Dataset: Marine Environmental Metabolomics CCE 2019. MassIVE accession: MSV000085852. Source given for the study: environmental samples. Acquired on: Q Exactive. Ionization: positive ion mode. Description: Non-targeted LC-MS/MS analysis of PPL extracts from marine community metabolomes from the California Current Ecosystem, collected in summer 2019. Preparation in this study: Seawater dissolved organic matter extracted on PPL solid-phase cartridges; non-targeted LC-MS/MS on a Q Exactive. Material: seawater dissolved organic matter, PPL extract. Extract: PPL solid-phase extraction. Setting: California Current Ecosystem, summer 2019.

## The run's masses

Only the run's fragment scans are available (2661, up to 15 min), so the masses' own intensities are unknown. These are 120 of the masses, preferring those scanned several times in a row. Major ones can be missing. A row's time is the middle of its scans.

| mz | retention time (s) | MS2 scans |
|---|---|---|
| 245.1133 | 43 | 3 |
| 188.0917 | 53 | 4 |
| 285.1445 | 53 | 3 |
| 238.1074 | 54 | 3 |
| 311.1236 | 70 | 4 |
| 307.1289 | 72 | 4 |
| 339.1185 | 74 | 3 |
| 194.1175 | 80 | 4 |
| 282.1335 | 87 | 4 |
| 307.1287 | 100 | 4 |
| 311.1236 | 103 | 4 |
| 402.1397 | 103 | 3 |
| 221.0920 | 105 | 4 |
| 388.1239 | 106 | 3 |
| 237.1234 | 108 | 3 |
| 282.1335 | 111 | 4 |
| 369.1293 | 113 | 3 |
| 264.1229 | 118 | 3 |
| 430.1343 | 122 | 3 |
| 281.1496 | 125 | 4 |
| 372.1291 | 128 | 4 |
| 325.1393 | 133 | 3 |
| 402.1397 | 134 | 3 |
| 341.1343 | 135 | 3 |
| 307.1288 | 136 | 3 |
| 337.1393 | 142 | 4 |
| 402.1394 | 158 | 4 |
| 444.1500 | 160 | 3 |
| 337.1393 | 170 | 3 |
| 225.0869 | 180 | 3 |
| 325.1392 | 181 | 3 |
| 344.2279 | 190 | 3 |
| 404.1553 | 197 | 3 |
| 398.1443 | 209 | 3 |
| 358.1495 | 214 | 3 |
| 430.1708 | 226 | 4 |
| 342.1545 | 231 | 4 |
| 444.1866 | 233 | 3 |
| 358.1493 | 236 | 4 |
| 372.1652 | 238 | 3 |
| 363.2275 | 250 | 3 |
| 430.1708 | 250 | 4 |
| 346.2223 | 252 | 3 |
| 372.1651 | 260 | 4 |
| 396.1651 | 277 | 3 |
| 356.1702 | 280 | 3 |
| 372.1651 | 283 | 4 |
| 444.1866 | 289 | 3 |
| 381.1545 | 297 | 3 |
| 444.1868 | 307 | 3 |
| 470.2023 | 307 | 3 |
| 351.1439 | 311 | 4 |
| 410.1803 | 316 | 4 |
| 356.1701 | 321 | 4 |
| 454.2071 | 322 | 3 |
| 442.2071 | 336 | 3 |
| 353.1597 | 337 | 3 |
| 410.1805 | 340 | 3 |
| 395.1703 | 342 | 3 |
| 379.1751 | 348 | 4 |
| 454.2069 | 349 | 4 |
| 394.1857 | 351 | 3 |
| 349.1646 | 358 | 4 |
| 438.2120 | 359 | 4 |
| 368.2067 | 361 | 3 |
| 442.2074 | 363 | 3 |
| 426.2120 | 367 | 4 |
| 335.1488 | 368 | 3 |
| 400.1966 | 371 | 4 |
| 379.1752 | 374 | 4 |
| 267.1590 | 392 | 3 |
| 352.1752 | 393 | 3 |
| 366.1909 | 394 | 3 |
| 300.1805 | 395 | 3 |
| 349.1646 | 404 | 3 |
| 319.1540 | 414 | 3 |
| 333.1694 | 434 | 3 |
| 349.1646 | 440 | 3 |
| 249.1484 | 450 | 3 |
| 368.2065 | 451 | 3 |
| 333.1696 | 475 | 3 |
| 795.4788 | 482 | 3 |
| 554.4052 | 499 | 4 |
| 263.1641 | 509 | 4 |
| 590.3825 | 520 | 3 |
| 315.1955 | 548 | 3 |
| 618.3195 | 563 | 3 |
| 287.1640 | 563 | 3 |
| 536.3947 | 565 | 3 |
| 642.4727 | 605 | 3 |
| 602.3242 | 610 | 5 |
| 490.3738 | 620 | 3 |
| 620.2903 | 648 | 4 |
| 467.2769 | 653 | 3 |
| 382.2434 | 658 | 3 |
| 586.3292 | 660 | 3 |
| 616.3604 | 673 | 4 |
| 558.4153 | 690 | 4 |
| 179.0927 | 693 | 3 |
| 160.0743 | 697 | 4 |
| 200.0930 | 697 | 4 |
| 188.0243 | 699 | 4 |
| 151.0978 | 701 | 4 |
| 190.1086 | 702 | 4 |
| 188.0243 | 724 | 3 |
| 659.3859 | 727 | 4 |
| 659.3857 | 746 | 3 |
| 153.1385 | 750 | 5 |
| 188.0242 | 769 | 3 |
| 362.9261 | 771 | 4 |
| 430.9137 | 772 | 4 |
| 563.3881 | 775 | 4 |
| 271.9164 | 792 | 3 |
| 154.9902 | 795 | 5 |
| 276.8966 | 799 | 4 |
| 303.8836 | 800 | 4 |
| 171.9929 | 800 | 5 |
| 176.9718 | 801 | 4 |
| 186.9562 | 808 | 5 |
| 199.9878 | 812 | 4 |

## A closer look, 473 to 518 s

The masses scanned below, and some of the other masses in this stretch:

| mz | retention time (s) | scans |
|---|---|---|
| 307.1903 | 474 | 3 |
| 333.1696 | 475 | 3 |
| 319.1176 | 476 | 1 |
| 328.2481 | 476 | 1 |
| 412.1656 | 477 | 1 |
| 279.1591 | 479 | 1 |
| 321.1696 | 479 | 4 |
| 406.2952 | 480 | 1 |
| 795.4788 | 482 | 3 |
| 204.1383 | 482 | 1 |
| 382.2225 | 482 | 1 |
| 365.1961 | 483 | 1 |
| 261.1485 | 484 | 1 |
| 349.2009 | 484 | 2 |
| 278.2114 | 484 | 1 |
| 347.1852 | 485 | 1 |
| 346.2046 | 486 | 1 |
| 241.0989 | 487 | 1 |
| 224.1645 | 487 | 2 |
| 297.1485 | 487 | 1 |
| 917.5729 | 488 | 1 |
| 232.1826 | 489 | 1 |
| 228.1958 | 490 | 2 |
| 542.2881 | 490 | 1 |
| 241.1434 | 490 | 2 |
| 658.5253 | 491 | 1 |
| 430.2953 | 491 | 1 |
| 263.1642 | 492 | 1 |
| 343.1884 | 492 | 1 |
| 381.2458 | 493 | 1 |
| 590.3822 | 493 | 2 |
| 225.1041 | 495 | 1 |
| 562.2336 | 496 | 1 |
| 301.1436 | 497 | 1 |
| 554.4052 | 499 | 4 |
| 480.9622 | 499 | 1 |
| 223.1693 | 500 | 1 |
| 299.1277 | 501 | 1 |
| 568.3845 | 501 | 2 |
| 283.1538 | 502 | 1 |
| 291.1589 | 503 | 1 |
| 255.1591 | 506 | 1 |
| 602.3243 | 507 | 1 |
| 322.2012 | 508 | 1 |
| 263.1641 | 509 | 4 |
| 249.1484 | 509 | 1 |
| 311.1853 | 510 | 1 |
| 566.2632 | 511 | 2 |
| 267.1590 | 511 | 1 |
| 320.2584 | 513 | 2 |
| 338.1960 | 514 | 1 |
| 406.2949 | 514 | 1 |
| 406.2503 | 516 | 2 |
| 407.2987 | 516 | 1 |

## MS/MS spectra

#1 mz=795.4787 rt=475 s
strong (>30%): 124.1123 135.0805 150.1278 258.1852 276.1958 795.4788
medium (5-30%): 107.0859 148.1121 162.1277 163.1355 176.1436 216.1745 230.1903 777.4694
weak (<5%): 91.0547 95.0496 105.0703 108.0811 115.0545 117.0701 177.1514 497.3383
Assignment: By mass alone: 150.1278 C10H16N+, 148.1121 C10H14N+, 135.0805 C9H11O+, 124.1123 C8H14N+, 107.0859 C8H11+.

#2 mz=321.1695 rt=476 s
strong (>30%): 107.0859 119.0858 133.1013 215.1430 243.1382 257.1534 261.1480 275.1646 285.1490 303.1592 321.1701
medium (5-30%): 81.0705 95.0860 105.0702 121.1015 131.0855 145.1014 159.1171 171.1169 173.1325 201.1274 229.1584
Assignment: Ion C18H25O5+, likely [M+H]+ of C18H24O5; structure open. Confidence 0.90.
Peak formulas, by exact mass: m/z 321.1701 C18H25O5+ precursor; m/z 303.1592 C18H23O4+ (loss of H2O); m/z 285.1490 C18H21O3+ (loss of 2 H2O); m/z 275.1646 C17H23O3+ (loss of CH2O2); m/z 257.1534 C17H21O2+ (loss of CH2O2 + H2O); m/z 243.1382 C16H19O2+ (loss of C2H6O3); m/z 229.1584 C16H21O+ (loss of C2H4O4); m/z 215.1430 C15H19O+; m/z 201.1274 C14H17O+; m/z 173.1325 C13H17+; m/z 171.1169 C13H15+; m/z 159.1171 C12H15+; m/z 131.0855 C10H11+; m/z 119.0858 C9H11+; m/z 107.0859 C8H11+; m/z 105.0702 C8H9+; m/z 95.0860 C7H11+; m/z 81.0705 C6H9+

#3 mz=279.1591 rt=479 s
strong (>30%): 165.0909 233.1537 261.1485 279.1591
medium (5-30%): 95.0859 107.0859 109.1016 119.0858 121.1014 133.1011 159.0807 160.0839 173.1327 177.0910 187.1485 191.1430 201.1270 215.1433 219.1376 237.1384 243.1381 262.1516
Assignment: Ion C16H23O4+, likely [M+H]+ of C16H22O4; structure open. Confidence 0.85.
Peak formulas, by exact mass: m/z 279.1591 C16H23O4+ precursor; m/z 261.1485 C16H21O3+ (loss of H2O); m/z 243.1381 C16H19O2+ (loss of 2 H2O); m/z 233.1537 C15H21O2+ (loss of CH2O2); m/z 215.1433 C15H19O+ (loss of CH2O2 + H2O); m/z 191.1430 C13H19O+ (loss of C3H4O3); m/z 187.1485 C14H19+ (loss of C2H4O4); m/z 177.0910 C11H13O2+; m/z 173.1327 C13H17+; m/z 165.0909 C10H13O2+; m/z 159.0807 C11H11O+; m/z 119.0858 C9H11+; m/z 109.1016 C8H13+; m/z 107.0859 C8H11+; m/z 95.0859 C7H11+

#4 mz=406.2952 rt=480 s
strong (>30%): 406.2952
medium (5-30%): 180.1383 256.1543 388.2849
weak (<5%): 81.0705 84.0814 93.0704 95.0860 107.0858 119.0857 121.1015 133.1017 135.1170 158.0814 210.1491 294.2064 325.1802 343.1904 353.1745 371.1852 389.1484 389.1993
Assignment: Ion C24H40NO4+, likely [M+H]+ of C24H39NO4; structure open. Confidence 0.75.
Peak formulas, by exact mass: m/z 406.2952 C24H40NO4+ precursor; m/z 388.2849 C24H38NO3+ (loss of H2O); m/z 294.2064 C17H28NO3+; m/z 256.1543 C13H22NO4+; m/z 210.1491 C12H20NO2+; m/z 180.1383 C11H18NO+; m/z 158.0814 C7H12NO3+; m/z 135.1170 C10H15+; m/z 119.0857 C9H11+; m/z 107.0858 C8H11+; m/z 95.0860 C7H11+; m/z 93.0704 C7H9+; m/z 84.0814 C5H10N+; m/z 81.0705 C6H9+

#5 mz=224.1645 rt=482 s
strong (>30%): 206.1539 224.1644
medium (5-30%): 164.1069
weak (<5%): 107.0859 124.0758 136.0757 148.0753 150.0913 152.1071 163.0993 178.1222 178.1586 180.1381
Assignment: Ion C13H22NO2+, likely [M+H]+ of C13H21NO2; structure open. Confidence 0.86.
Peak formulas, by exact mass: m/z 224.1644 C13H22NO2+ precursor; m/z 206.1539 C13H20NO+ (loss of H2O); m/z 164.1069 C10H14NO+ (loss of C3H8O); m/z 152.1071 C9H14NO+ (loss of C4H8O); m/z 150.0913 C9H12NO+ (loss of C4H10O)

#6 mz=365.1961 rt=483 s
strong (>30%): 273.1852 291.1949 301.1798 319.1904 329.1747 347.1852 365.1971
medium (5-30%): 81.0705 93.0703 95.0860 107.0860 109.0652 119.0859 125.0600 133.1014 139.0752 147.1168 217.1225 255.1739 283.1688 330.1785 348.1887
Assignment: Ion C20H29O6+, likely [M+H]+ of C20H28O6; structure open. Confidence 0.95.
Peak formulas, by exact mass: m/z 365.1971 C20H29O6+ precursor; m/z 319.1904 C19H27O4+ (loss of CH2O2); m/z 301.1798 C19H25O3+ (loss of CH2O2 + H2O); m/z 273.1852 C18H25O2+ (loss of C2H4O4); m/z 217.1225 C14H17O2+; m/z 147.1168 C11H15+; m/z 139.0752 C8H11O2+; m/z 125.0600 C7H9O2+; m/z 119.0859 C9H11+; m/z 109.0652 C7H9O+; m/z 107.0860 C8H11+; m/z 95.0860 C7H11+; m/z 93.0703 C7H9+; m/z 81.0705 C6H9+

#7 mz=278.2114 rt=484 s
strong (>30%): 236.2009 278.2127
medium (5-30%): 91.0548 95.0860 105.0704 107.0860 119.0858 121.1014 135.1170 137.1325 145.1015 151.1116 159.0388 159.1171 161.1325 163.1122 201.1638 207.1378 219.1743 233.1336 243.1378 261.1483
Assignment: Ion C17H28NO2+, likely [M+H]+ of C17H27NO2; structure open. Confidence 0.88.
Peak formulas, by exact mass: m/z 278.2127 C17H28NO2+ precursor; m/z 236.2009 C15H26NO+ (loss of C2H2O); m/z 219.1743 C15H23O+ (loss of C2H5NO); m/z 207.1378 C13H19O2+ (loss of C4H9N); m/z 201.1638 C15H21+ (loss of C2H7NO2); m/z 163.1122 C11H15O+; m/z 161.1325 C12H17+; m/z 159.1171 C12H15+; m/z 151.1116 C10H15O+; m/z 137.1325 C10H17+; m/z 135.1170 C10H15+; m/z 119.0858 C9H11+; m/z 107.0860 C8H11+; m/z 105.0704 C8H9+; m/z 95.0860 C7H11+; m/z 91.0548 C7H7+

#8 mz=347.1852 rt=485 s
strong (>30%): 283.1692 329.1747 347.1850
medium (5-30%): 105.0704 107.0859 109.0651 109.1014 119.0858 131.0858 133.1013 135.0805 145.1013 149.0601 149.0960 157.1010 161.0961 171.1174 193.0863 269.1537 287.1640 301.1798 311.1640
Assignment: Ion formula C20H27O5+; adduct and structure open. Confidence 1.00.
Peak formulas, by exact mass: m/z 347.1850 C20H27O5+ precursor; m/z 301.1798 C19H25O3+ (loss of CH2O2); m/z 283.1692 C19H23O2+ (loss of CH2O2 + H2O); m/z 269.1537 C18H21O2+ (loss of C2H6O3); m/z 193.0863 C11H13O3+; m/z 171.1174 C13H15+; m/z 161.0961 C11H13O+; m/z 157.1010 C12H13+; m/z 149.0960 C10H13O+; m/z 149.0601 C9H9O2+; m/z 135.0805 C9H11O+; m/z 131.0858 C10H11+; m/z 119.0858 C9H11+; m/z 109.1014 C8H13+; m/z 109.0651 C7H9O+; m/z 107.0859 C8H11+; m/z 105.0704 C8H9+

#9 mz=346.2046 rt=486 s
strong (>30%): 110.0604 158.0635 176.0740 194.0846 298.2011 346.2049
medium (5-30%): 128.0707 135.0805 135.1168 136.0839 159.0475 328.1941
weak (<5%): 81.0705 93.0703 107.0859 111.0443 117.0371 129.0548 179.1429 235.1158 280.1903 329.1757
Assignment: Ion formula probably C17H32NO4S+. Confidence 0.87.
Peak formulas, by exact mass: m/z 346.2049 C17H32NO4S+ precursor; m/z 235.1158 C14H19OS+; m/z 194.0846 C7H16NO3S+; m/z 176.0740 C7H14NO2S+; m/z 159.0475 C7H11O2S+; m/z 158.0635 C7H12NOS+; m/z 135.1168 C10H15+; m/z 135.0805 C9H11O+; m/z 129.0548 C6H9O3+; m/z 128.0707 C6H10NO2+; m/z 110.0604 C6H8NO+; m/z 107.0859 C8H11+; m/z 93.0703 C7H9+

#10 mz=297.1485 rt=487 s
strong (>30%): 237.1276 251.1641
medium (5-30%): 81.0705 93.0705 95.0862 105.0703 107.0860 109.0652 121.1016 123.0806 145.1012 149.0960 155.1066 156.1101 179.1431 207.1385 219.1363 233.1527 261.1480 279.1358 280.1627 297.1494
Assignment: Ion C19H21O3+, likely [M+H]+ of C19H20O3; structure open. Confidence 0.80.
Peak formulas, by exact mass: m/z 297.1494 C19H21O3+ precursor; m/z 237.1276 C17H17O+ (loss of C2H4O2); m/z 155.1066 C9H15O2+; m/z 149.0960 C10H13O+; m/z 123.0806 C8H11O+; m/z 109.0652 C7H9O+; m/z 107.0860 C8H11+; m/z 105.0703 C8H9+; m/z 95.0862 C7H11+; m/z 93.0705 C7H9+; m/z 81.0705 C6H9+

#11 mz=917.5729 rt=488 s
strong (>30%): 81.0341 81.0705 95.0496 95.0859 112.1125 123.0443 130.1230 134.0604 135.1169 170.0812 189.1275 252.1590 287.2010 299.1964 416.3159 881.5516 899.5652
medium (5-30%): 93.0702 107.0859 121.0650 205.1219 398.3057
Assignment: Precursor loses H2O to 899.5652. By mass alone: 135.1169 C10H15+, 130.1230 C7H16NO+, 123.0443 C7H7O2+, 121.0650 C8H9O+, 112.1125 C7H14N+, 107.0859 C8H11+, 95.0859 C7H11+, 95.0496 C6H7O+, 93.0702 C7H9+, 81.0705 C6H9+, 81.0341 C5H5O+.

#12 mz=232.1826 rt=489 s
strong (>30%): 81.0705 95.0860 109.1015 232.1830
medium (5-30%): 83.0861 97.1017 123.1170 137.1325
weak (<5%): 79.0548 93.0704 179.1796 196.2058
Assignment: Ion formula probably C13H27ClN+. Confidence 0.51.
Peak formulas, by exact mass: m/z 232.1830 C13H27ClN+ precursor; m/z 123.1170 C9H15+; m/z 109.1015 C8H13+; m/z 97.1017 C7H13+; m/z 95.0860 C7H11+; m/z 83.0861 C6H11+; m/z 81.0705 C6H9+

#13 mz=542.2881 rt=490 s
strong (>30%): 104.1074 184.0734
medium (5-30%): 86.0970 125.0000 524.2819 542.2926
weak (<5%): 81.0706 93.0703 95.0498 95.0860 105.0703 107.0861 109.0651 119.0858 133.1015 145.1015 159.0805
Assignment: By mass alone: 104.1074 C5H14NO+, 86.0970 C5H12N+.

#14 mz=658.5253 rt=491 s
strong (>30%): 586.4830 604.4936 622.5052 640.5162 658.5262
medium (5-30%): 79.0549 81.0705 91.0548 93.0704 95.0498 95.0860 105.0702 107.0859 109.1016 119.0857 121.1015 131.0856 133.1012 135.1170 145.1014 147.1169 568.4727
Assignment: Ion formula C37H72NO8+; adduct and structure open. Confidence 0.94.
Peak formulas, by exact mass: m/z 658.5262 C37H72NO8+ precursor; m/z 640.5162 C37H70NO7+ (loss of H2O); m/z 622.5052 C37H68NO6+ (loss of 2 H2O); m/z 586.4830 C37H64NO4+; m/z 568.4727 C37H62NO3+; m/z 147.1169 C11H15+; m/z 135.1170 C10H15+; m/z 131.0856 C10H11+; m/z 119.0857 C9H11+; m/z 109.1016 C8H13+; m/z 107.0859 C8H11+; m/z 105.0702 C8H9+; m/z 95.0860 C7H11+; m/z 95.0498 C6H7O+; m/z 93.0704 C7H9+; m/z 91.0548 C7H7+; m/z 81.0705 C6H9+; m/z 79.0549 C6H7+

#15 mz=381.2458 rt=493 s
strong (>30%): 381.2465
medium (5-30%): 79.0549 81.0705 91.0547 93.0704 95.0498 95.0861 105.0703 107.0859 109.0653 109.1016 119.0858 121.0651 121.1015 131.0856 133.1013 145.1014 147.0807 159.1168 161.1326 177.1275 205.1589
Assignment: Formula only (level 4): ion C22H37O3S+; adduct uncertain.
Peak formulas, by exact mass: m/z 381.2465 C22H37O3S+ precursor; m/z 205.1589 C14H21O+; m/z 177.1275 C12H17O+; m/z 161.1326 C12H17+; m/z 159.1168 C12H15+; m/z 147.0807 C10H11O+; m/z 131.0856 C10H11+; m/z 121.0651 C8H9O+; m/z 119.0858 C9H11+; m/z 109.1016 C8H13+; m/z 109.0653 C7H9O+; m/z 107.0859 C8H11+; m/z 105.0703 C8H9+; m/z 95.0861 C7H11+; m/z 95.0498 C6H7O+; m/z 93.0704 C7H9+; m/z 91.0547 C7H7+; m/z 81.0705 C6H9+; m/z 79.0549 C6H7+

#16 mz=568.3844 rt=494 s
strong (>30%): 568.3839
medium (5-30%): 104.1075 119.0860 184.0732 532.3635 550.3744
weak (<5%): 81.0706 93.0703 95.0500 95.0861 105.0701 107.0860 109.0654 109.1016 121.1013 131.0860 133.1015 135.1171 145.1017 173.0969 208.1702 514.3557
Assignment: Ion formula probably C31H54NO8+. Confidence 0.77.
Peak formulas, by exact mass: m/z 568.3839 C31H54NO8+ precursor; m/z 550.3744 C31H52NO7+ (loss of H2O); m/z 532.3635 C31H50NO6+ (loss of 2 H2O); m/z 514.3557 C31H48NO5+ (loss of 3 H2O); m/z 208.1702 C13H22NO+; m/z 173.0969 C12H13O+; m/z 135.1171 C10H15+; m/z 131.0860 C10H11+; m/z 119.0860 C9H11+; m/z 109.1016 C8H13+; m/z 109.0654 C7H9O+; m/z 107.0860 C8H11+; m/z 105.0701 C8H9+; m/z 104.1075 C5H14NO+; m/z 95.0861 C7H11+; m/z 95.0500 C6H7O+; m/z 93.0703 C7H9+; m/z 81.0706 C6H9+

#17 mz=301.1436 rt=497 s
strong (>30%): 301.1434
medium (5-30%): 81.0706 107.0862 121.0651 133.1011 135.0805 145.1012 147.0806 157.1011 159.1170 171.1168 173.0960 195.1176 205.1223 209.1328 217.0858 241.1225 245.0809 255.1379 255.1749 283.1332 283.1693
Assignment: Ion formula C18H21O4+; adduct and structure open. Confidence 0.97.
Peak formulas, by exact mass: m/z 301.1434 C18H21O4+ precursor; m/z 283.1332 C18H19O3+ (loss of H2O); m/z 255.1379 C17H19O2+ (loss of CH2O2); m/z 245.0809 C14H13O4+ (loss of C4H8); m/z 241.1225 C16H17O2+ (loss of C2H4O2); m/z 217.0858 C13H13O3+ (loss of C5H8O); m/z 209.1328 C16H17+ (loss of C2H4O4); m/z 205.1223 C13H17O2+ (loss of C5H4O2); m/z 195.1176 C15H15+; m/z 173.0960 C12H13O+; m/z 171.1168 C13H15+; m/z 159.1170 C12H15+; m/z 157.1011 C12H13+; m/z 147.0806 C10H11O+; m/z 135.0805 C9H11O+; m/z 121.0651 C8H9O+; m/z 107.0862 C8H11+; m/z 81.0706 C6H9+

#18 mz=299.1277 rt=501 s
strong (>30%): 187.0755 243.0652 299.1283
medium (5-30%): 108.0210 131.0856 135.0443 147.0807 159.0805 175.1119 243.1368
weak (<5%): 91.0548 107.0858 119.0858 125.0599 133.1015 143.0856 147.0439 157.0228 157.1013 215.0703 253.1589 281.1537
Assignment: Ion formula C18H19O4+; adduct and structure open. Confidence 1.00.
Peak formulas, by exact mass: m/z 299.1283 C18H19O4+ precursor; m/z 243.0652 C14H11O4+ (loss of C4H8); m/z 187.0755 C12H11O2+; m/z 175.1119 C12H15O+; m/z 159.0805 C11H11O+; m/z 157.1013 C12H13+; m/z 147.0807 C10H11O+; m/z 135.0443 C8H7O2+; m/z 131.0856 C10H11+; m/z 107.0858 C8H11+

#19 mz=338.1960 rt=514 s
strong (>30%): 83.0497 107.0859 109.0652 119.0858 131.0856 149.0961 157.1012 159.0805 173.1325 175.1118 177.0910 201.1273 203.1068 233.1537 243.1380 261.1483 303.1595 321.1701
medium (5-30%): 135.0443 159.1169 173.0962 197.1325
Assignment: Ion formula C18H28NO5+; adduct and structure open. Confidence 0.99.
Peak formulas, by exact mass: m/z 321.1701 C18H25O5+ (loss of NH3); m/z 303.1595 C18H23O4+ (loss of H2O + NH3); m/z 243.1380 C16H19O2+; m/z 233.1537 C15H21O2+; m/z 203.1068 C13H15O2+; m/z 201.1273 C14H17O+; m/z 197.1325 C15H17+; m/z 177.0910 C11H13O2+; m/z 175.1118 C12H15O+; m/z 173.1325 C13H17+; m/z 173.0962 C12H13O+; m/z 159.1169 C12H15+; m/z 159.0805 C11H11O+; m/z 157.1012 C12H13+; m/z 149.0961 C10H13O+; m/z 135.0443 C8H7O2+; m/z 131.0856 C10H11+; m/z 119.0858 C9H11+; m/z 109.0652 C7H9O+; m/z 107.0859 C8H11+; m/z 83.0497 C5H7O+

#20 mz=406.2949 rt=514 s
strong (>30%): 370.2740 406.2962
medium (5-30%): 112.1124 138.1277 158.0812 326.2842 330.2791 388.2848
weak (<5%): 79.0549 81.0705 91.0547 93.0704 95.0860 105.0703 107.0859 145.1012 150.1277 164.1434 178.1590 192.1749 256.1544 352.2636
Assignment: Ion C24H40NO4+, likely [M+H]+ of C24H39NO4; structure open.

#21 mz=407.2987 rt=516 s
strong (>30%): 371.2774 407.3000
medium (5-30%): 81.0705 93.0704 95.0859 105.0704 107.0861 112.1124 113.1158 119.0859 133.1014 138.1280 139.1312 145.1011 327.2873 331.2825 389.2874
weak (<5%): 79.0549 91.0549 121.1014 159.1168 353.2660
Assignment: Ion formula probably C24H40NO4+. What was isolated is the M+1 isotope of that ion.

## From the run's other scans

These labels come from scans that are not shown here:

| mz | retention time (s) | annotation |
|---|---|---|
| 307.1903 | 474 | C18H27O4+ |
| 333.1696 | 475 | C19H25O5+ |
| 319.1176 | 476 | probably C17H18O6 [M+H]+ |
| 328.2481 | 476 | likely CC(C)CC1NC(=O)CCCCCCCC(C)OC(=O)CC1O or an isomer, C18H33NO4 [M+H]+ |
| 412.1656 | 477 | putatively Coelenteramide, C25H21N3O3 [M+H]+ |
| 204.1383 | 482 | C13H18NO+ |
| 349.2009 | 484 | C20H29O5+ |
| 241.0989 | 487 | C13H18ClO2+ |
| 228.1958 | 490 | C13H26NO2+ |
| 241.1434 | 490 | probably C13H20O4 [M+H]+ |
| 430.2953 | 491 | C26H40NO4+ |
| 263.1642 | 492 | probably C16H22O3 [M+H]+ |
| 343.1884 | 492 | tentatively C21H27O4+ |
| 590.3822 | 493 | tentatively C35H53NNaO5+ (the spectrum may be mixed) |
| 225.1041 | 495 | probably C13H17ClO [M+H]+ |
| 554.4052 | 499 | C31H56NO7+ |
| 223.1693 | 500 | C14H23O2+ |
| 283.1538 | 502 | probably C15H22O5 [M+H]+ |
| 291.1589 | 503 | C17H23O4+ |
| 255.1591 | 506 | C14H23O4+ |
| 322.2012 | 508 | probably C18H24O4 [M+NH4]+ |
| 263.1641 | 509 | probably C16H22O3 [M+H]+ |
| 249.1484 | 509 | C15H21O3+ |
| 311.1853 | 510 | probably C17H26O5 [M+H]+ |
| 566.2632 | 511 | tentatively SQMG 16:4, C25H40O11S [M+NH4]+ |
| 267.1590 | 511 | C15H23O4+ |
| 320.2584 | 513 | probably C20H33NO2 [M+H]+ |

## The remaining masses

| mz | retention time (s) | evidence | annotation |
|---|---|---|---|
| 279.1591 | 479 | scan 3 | probably C16H22O4 [M+H]+ |
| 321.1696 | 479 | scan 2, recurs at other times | probably C18H24O5 [M+H]+ (perhaps background, or a peak's tail) |
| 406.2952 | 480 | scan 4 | probably C24H39NO4 [M+H]+ |
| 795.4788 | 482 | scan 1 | unassigned |
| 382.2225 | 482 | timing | probably [M+NH4]+ of the molecule that gives 365.1961 (C20H28O6) |
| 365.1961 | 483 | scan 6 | probably C20H28O6 [M+H]+ |
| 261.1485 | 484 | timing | probably [M+H-H2O]+ of the molecule that gives 279.1591 (C16H22O4) |
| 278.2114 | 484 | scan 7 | probably C17H27NO2 [M+H]+ |
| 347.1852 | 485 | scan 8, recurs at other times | C20H27O5+ (perhaps background, or a peak's tail) |
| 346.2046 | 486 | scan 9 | tentatively C17H32NO4S+ |
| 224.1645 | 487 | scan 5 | probably C13H21NO2 [M+H]+ |
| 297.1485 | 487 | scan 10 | probably C19H20O3 [M+H]+ |
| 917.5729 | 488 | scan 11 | unassigned |
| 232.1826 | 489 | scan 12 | tentatively C13H27ClN+ |
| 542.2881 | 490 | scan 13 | unassigned |
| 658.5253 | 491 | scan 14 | C37H72NO8+ |
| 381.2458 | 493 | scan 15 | C22H37O3S+ |
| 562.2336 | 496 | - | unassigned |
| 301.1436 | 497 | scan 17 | C18H21O4+ |
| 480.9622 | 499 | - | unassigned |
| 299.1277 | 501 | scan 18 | C18H19O4+ |
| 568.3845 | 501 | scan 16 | tentatively C31H54NO8+ |
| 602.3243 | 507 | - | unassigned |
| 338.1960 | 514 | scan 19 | C18H28NO5+ |
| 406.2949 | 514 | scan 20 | probably C24H39NO4 [M+H]+ |
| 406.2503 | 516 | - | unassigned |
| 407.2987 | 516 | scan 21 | perhaps an isotope peak of C24H40NO4+ |

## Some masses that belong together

- At 479 s, 2 masses probably come from one molecule, C16H22O4: 279.1591 [M+H]+ and 261.1485 [M+H-H2O]+.
- At 483 s, 2 masses probably come from one molecule, C20H28O6: 365.1961 [M+H]+ and 382.2225 [M+NH4]+.